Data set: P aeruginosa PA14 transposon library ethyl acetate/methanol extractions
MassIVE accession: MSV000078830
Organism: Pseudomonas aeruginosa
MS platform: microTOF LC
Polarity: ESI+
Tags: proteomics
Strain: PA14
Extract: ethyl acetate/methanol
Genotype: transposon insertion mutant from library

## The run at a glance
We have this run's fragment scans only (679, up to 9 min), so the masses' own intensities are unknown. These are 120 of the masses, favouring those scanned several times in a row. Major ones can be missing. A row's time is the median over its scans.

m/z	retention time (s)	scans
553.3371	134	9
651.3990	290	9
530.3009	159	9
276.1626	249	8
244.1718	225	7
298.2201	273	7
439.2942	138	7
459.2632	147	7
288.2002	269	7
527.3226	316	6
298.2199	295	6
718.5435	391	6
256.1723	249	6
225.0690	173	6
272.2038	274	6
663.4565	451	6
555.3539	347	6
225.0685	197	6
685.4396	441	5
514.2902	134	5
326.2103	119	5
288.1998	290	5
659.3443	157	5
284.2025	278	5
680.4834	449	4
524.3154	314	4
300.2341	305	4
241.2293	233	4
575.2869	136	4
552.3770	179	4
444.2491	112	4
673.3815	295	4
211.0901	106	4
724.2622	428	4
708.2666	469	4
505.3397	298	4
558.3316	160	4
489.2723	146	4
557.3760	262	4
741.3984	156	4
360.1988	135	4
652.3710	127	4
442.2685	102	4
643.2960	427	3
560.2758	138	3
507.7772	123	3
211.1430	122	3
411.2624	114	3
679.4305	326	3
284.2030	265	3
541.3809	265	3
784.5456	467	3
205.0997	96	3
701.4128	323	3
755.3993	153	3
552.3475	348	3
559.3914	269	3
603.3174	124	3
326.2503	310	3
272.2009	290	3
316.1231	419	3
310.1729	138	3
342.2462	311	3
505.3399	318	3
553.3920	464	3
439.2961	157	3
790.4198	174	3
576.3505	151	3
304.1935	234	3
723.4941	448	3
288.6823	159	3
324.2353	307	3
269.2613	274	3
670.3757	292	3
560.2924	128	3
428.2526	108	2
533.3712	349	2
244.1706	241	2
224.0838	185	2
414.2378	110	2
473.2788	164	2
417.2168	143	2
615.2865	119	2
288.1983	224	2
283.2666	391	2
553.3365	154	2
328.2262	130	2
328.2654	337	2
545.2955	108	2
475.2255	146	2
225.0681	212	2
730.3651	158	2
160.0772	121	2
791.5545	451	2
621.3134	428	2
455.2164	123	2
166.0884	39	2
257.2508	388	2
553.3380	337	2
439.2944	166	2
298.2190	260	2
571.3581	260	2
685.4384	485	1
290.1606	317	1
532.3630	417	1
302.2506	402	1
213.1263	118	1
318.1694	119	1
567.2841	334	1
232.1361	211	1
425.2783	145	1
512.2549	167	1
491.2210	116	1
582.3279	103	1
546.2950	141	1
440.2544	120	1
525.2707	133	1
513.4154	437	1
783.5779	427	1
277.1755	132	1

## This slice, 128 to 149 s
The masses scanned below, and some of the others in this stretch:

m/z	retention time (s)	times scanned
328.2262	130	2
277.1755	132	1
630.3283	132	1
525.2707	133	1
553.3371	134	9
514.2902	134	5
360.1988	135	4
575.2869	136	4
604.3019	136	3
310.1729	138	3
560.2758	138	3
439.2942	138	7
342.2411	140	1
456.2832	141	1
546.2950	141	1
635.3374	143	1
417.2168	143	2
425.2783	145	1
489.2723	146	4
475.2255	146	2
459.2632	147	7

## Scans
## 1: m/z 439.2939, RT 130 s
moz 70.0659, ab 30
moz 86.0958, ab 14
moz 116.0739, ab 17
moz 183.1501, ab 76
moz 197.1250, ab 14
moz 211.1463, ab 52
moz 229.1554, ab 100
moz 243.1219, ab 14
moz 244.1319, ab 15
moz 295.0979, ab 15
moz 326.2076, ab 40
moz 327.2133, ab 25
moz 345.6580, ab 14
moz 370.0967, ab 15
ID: C22H39N4O5+; most likely C22H38N4O5 as [M+H]+. No structure assigned. A better scan would help confirm this. (p = 0.93).
Peaks: 327.2133: C18H31O5+; 244.1319: C10H18N3O4+; 243.1219: C12H19O5+; 229.1554: C11H21N2O3+; 197.1250: C5H17N4O4+; 183.1501: C10H19N2O+; 86.0958: C5H12N+; 70.0659: C4H8N+
Structure candidates for C22H38N4O5 [M+H]+, most likely first: 6% CCC(C)C(N)C(=O)N1CCCC1C(=O)NC(CC(C)C)C(=O)N1CCCC1C(=O)O (in silico); 6% CC(C)CC(N)C(=O)N1CCCC1C(=O)NC(CC(C)C)C(=O)N1CCCC1C(=O)O (in silico); 4% CCC(C)C(NC(=O)C1CCCN1C(=O)C(N)CC(C)C)C(=O)N1CCCC1C(=O)O (in silico); 84% other

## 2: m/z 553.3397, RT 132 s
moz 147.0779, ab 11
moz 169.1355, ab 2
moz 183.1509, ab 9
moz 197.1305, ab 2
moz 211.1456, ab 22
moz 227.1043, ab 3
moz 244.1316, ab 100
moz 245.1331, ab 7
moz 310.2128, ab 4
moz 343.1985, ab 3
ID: [M+H]+ of C26H44N6O7; a weak lead is CC(C)CC(N)C(=O)N1CCCC1C(=O)NC(C(=O)N1CCCC1C(=O)NC(CCC(N)=O)C(=O)O)C(C)C or something close to it. (p = 0.54).
Peaks: 183.1509: C10H19N2O+; 147.0779: C5H11N2O3+

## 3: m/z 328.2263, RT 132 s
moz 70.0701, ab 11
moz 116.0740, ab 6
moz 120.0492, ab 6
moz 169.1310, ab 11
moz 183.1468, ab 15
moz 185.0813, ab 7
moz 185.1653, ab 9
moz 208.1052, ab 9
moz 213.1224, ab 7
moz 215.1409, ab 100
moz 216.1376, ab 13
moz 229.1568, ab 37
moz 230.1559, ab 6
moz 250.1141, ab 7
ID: Best ion formula, uncertain: C16H30N3O4+. A better scan would help confirm this. (p = 0.78).
Peaks: 230.1559: C15H20NO+; 216.1376: C14H18NO+; 213.1224: C10H17N2O3+; 185.1653: C10H21N2O+; 185.0813: C9H13O4+
Structure candidates for C16H29N3O4 [M+H]+, most likely first: 14% CCC(C)C(NC(=O)C1CCCN1C(=O)C(N)C(C)C)C(=O)O; 14% Diprotin B, CC(C)CC(NC(=O)C1CCCN1C(=O)C(N)C(C)C)C(=O)O; 5% Ile-Pro-Val, CCC(C)C(N)C(=O)N1CCCC1C(=O)NC(C(=O)O)C(C)C; 67% other

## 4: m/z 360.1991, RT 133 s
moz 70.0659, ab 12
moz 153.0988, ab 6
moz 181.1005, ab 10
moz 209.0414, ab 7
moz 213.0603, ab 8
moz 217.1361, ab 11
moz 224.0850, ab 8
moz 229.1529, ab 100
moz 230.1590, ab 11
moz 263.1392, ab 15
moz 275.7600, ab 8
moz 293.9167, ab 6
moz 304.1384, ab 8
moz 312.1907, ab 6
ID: Best ion formula, uncertain: C16H30N3O4S+. A better scan would help confirm this. (p = 0.70).
Peaks: 312.1907: C15H26N3O4+; 263.1392: C14H19N2O3+; 229.1529: C11H21N2O3+; 217.1361: C10H21N2OS+; 70.0659: C4H8N+
Structure candidates for C16H29N3O4S [M+H]+, most likely first: 22% Met-Pro-Ile, CCC(C)C(NC(=O)C1CCCN1C(=O)C(N)CCSC)C(=O)O; 9% Met-Pro-Leu, CSCCC(N)C(=O)N1CCCC1C(=O)NC(CC(C)C)C(=O)O; 3% CSCCC(N)C(=O)N1CCC(C(=O)NC(C(=O)O)C(C)C)CC1; 66% other

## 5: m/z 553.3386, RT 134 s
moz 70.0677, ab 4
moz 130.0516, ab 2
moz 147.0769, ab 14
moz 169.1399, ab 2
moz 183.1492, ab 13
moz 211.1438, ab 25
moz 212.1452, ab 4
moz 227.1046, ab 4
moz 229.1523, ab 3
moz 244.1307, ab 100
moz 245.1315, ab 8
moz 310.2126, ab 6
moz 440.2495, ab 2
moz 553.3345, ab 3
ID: [M+H]+ of C26H44N6O7; a weak lead is CC(C)CC(N)C(=O)N1CCCC1C(=O)NC(C(=O)N1CCCC1C(=O)NC(CCC(N)=O)C(=O)O)C(C)C or something close to it. (p = 0.54).
Peaks: 553.3345: C26H45N6O7+ (precursor); 310.2126: C16H28N3O3+; 211.1438: C11H19N2O2+; 183.1492: C10H19N2O+; 147.0769: C5H11N2O3+

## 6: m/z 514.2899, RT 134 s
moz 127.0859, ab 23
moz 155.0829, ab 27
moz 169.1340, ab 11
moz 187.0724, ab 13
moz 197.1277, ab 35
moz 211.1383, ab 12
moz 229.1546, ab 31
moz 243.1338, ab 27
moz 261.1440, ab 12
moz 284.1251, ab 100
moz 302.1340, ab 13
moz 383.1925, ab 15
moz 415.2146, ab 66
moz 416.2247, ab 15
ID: C23H40N5O8+; most likely C23H39N5O8 as [M+H]+. No structure assigned. A better scan would help confirm this. (p = 0.90).
Peaks: 415.2146: C18H31N4O7+; 284.1251: C12H18N3O5+; 261.1440: C11H21N2O5+; 243.1338: C11H19N2O4+; 229.1546: C11H21N2O3+; 211.1383: C6H19N4O4+; 197.1277: C10H17N2O2+; 187.0724: C7H11N2O4+; 169.1340: C9H17N2O+; 155.0829: C7H11N2O2+; 127.0859: C6H11N2O+

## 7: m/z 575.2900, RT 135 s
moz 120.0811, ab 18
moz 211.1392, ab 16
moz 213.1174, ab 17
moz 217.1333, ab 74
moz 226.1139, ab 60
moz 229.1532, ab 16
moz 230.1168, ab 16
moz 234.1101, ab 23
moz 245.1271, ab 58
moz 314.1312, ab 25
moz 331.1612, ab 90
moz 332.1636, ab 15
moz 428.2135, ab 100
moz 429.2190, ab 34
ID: [M+H]+ of C27H38N6O8; a weak lead is NC(=O)CCC(NC(=O)C1CCCN1C(=O)C1CCCN1C(=O)C(N)Cc1ccccc1)C(=O)NC(CO)C(=O)O or something close to it. A better scan would help confirm this. (p = 0.57).
Peaks: 331.1612: C13H23N4O6+; 230.1168: C14H16NO2+; 229.1532: C11H21N2O3+; 226.1139: C5H16N5O5+; 217.1333: C13H17N2O+; 213.1174: C5H17N4O5+; 211.1392: C6H19N4O4+; 120.0811: C8H10N+

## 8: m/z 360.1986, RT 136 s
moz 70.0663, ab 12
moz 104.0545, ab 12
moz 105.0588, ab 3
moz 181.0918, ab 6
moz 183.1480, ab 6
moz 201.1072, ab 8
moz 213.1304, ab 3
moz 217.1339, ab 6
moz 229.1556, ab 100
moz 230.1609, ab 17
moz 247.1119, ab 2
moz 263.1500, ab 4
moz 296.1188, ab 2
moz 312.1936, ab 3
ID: Best ion formula, uncertain: C16H30N3O4S+. A better scan would help confirm this. (p = 0.65).
Peaks: 229.1556: C11H21N2O3+; 217.1339: C13H17N2O+; 201.1072: C9H17N2OS+; 183.1480: C10H19N2O+; 104.0545: C4H10NS+; 70.0663: C4H8N+
Structure candidates for C16H29N3O4S [M+H]+, most likely first: 11% Met-Pro-Ile, CCC(C)C(NC(=O)C1CCCN1C(=O)C(N)CCSC)C(=O)O; 8% CSCCC(N)C(=O)N1CCC(C(=O)NC(C(=O)O)C(C)C)CC1; 6% Met-Pro-Leu, CSCCC(N)C(=O)N1CCCC1C(=O)NC(CC(C)C)C(=O)O; 75% other

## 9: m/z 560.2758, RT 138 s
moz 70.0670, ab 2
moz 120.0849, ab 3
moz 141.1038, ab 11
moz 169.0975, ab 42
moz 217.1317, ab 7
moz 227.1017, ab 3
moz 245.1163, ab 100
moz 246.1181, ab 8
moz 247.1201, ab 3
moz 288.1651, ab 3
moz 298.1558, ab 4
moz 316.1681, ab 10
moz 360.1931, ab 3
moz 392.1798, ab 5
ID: Likely CC(N)C(=O)N1CCCC1C(=O)NC(Cc1ccccc1)C(=O)N1CCCC1C(=O)NC(CCC(=O)O)C(=O)O or a close isomer (C27H37N5O8, [M+H]+). (p = 0.78). Class: Polypeptides.
Peaks: 245.1163: C15H17O3+; 169.0975: C8H13N2O2+; 141.1038: C7H13N2O+

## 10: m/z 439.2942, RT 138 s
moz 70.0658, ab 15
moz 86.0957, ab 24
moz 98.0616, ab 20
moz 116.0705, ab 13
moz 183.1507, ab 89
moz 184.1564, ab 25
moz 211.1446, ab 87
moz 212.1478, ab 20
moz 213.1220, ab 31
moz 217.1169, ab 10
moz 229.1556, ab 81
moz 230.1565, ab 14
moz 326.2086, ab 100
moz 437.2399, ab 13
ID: C22H39N4O5+; most likely C22H38N4O5 as [M+H]+. No structure assigned. A better scan would help confirm this. (p = 0.93).
Peaks: 229.1556: C11H21N2O3+; 217.1169: C9H17N2O4+; 213.1220: C10H17N2O3+; 211.1446: C11H19N2O2+; 183.1507: C10H19N2O+; 116.0705: C5H10NO2+; 98.0616: C5H8NO+; 86.0957: C5H12N+; 70.0658: C4H8N+
Structure candidates for C22H38N4O5 [M+H]+, most likely first: 6% CCC(C)C(N)C(=O)N1CCCC1C(=O)NC(CC(C)C)C(=O)N1CCCC1C(=O)O (in silico); 6% CC(C)CC(N)C(=O)N1CCCC1C(=O)NC(CC(C)C)C(=O)N1CCCC1C(=O)O (in silico); 4% CCC(C)C(NC(=O)C1CCCN1C(=O)C(N)CC(C)C)C(=O)N1CCCC1C(=O)O (in silico); 84% other

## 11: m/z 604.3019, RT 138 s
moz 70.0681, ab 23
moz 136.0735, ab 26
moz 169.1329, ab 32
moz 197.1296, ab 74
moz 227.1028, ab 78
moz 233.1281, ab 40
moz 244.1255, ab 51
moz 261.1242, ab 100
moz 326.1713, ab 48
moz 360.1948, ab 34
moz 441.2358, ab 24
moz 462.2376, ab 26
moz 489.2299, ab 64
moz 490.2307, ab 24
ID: [M+H]+ of C29H41N5O9; a weak lead is beta-casochemotide-1, CC(C)C(NC(=O)C1CCCN1C(=O)C(N)Cc1ccc(O)cc1)C(=O)NC(CCC(=O)O)C(=O)N1CCCC1C(=O)O or something close to it. (p = 0.68).
Peaks: 489.2299: C24H33N4O7+; 244.1255: C5H18N5O6+; 233.1281: C13H17N2O2+; 227.1028: C10H15N2O4+; 197.1296: C10H17N2O2+; 169.1329: C9H17N2O+

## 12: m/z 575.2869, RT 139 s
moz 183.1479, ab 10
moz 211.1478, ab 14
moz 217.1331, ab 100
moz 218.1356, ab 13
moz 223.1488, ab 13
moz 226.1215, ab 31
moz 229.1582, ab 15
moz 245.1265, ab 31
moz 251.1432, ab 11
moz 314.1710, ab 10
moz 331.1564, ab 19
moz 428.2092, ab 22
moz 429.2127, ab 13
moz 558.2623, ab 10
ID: [M+H]+ of C27H38N6O8; a weak lead is NC(=O)CCC(NC(=O)C1CCCN1C(=O)C1CCCN1C(=O)C(N)Cc1ccccc1)C(=O)NC(CO)C(=O)O or something close to it. A better scan would help confirm this. (p = 0.68).
Peaks: 558.2623: C27H36N5O8+; 314.1710: C14H24N3O5+; 229.1582: C16H21O+; 226.1215: C15H16NO+; 217.1331: C13H17N2O+; 211.1478: C16H19+

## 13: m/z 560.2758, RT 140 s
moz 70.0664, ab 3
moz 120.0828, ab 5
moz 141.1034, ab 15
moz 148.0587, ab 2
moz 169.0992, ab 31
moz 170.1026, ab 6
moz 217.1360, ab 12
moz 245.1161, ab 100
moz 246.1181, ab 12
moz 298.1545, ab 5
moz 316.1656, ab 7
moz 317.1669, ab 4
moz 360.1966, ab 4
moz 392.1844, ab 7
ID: Likely CC(N)C(=O)N1CCCC1C(=O)NC(Cc1ccccc1)C(=O)N1CCCC1C(=O)NC(CCC(=O)O)C(=O)O or a close isomer (C27H37N5O8, [M+H]+). (p = 0.75).
Peaks: 360.1966: C24H26NO2+; 316.1656: C17H22N3O3+; 245.1161: C15H17O3+; 217.1360: C13H17N2O+; 169.0992: C13H13+; 141.1034: C7H13N2O+

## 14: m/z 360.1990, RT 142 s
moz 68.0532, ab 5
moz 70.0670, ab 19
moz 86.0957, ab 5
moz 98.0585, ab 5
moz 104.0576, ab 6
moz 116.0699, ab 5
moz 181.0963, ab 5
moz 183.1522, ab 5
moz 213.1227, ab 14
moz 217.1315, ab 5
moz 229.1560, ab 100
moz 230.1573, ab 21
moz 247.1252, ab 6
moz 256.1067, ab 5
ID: Best ion formula, uncertain: C16H30N3O4S+. A better scan would help confirm this. (p = 0.64).
Peaks: 247.1252: C14H19N2S+; 229.1560: C11H21N2O3+; 217.1315: C13H17N2O+; 213.1227: C10H17N2O3+; 181.0963: C9H13N2O2+; 116.0699: C5H10NO2+; 98.0585: C5H8NO+; 86.0957: C5H12N+; 70.0670: C4H8N+
Structure candidates for C16H29N3O4S [M+H]+, most likely first: 21% Met-Pro-Ile, CCC(C)C(NC(=O)C1CCCN1C(=O)C(N)CCSC)C(=O)O; 5% Met-Pro-Leu, CSCCC(N)C(=O)N1CCCC1C(=O)NC(CC(C)C)C(=O)O; 3% CSCCC(N)C(=O)N1CCC(C(=O)NC(C(=O)O)C(C)C)CC1; 71% other

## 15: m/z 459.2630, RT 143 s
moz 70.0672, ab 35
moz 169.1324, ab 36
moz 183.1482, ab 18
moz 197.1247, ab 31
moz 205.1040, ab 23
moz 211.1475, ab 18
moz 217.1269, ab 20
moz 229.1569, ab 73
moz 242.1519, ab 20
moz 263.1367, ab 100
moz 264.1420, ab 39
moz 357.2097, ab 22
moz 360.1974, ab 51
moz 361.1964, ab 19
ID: Best ion formula, uncertain: C24H35N4O5+. A better scan would help confirm this. (p = 0.69).
Peaks: 217.1269: C8H17N4O3+; 211.1475: C16H19+; 197.1247: C5H17N4O4+; 183.1482: C10H19N2O+; 169.1324: C9H17N2O+
Structure candidates for C24H34N4O5 [M+H]+, most likely first: 5% CC(C)C(N)C(=O)N1CCCC1C(=O)N1CCCC1C(=O)NC(Cc1ccccc1)C(=O)O (in silico); 3% CC(C)C(NC(=O)C1CCCN1)C(=O)N1CCCC1C(=O)NC(Cc1ccccc1)C(=O)O (in silico); 3% CC(C)C(N)C(=O)N1CCCC1C(=O)NC(Cc1ccccc1)C(=O)N1CCCC1C(=O)O (in silico); 89% other

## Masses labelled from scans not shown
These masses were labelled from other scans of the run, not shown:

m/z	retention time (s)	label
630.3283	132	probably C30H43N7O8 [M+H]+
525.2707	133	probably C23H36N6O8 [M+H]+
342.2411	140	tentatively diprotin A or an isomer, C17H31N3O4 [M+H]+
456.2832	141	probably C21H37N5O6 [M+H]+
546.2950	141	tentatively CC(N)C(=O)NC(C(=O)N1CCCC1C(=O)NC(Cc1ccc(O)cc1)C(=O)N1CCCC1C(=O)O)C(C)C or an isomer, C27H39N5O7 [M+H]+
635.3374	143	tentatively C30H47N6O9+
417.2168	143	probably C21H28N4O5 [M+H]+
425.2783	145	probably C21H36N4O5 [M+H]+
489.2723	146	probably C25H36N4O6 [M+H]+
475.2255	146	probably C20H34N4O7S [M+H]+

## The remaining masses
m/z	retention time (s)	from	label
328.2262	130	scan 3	tentatively C16H30N3O4+
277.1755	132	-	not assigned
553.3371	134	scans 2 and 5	tentatively CC(C)CC(N)C(=O)N1CCCC1C(=O)NC(C(=O)N1CCCC1C(=O)NC(CCC(N)=O)C(=O)O)C(C)C or an isomer, C26H44N6O7 [M+H]+
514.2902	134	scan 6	probably C23H39N5O8 [M+H]+
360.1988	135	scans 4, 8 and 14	tentatively C16H30N3O4S+
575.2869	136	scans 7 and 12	tentatively NC(=O)CCC(NC(=O)C1CCCN1C(=O)C1CCCN1C(=O)C(N)Cc1ccccc1)C(=O)NC(CO)C(=O)O or an isomer, C27H38N6O8 [M+H]+
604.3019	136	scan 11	tentatively beta-casochemotide-1 or an isomer, C29H41N5O9 [M+H]+
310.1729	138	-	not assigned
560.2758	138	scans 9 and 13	likely CC(N)C(=O)N1CCCC1C(=O)NC(Cc1ccccc1)C(=O)N1CCCC1C(=O)NC(CCC(=O)O)C(=O)O or an isomer, C27H37N5O8 [M+H]+
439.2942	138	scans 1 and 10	probably C22H38N4O5 [M+H]+
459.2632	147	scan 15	tentatively C24H35N4O5+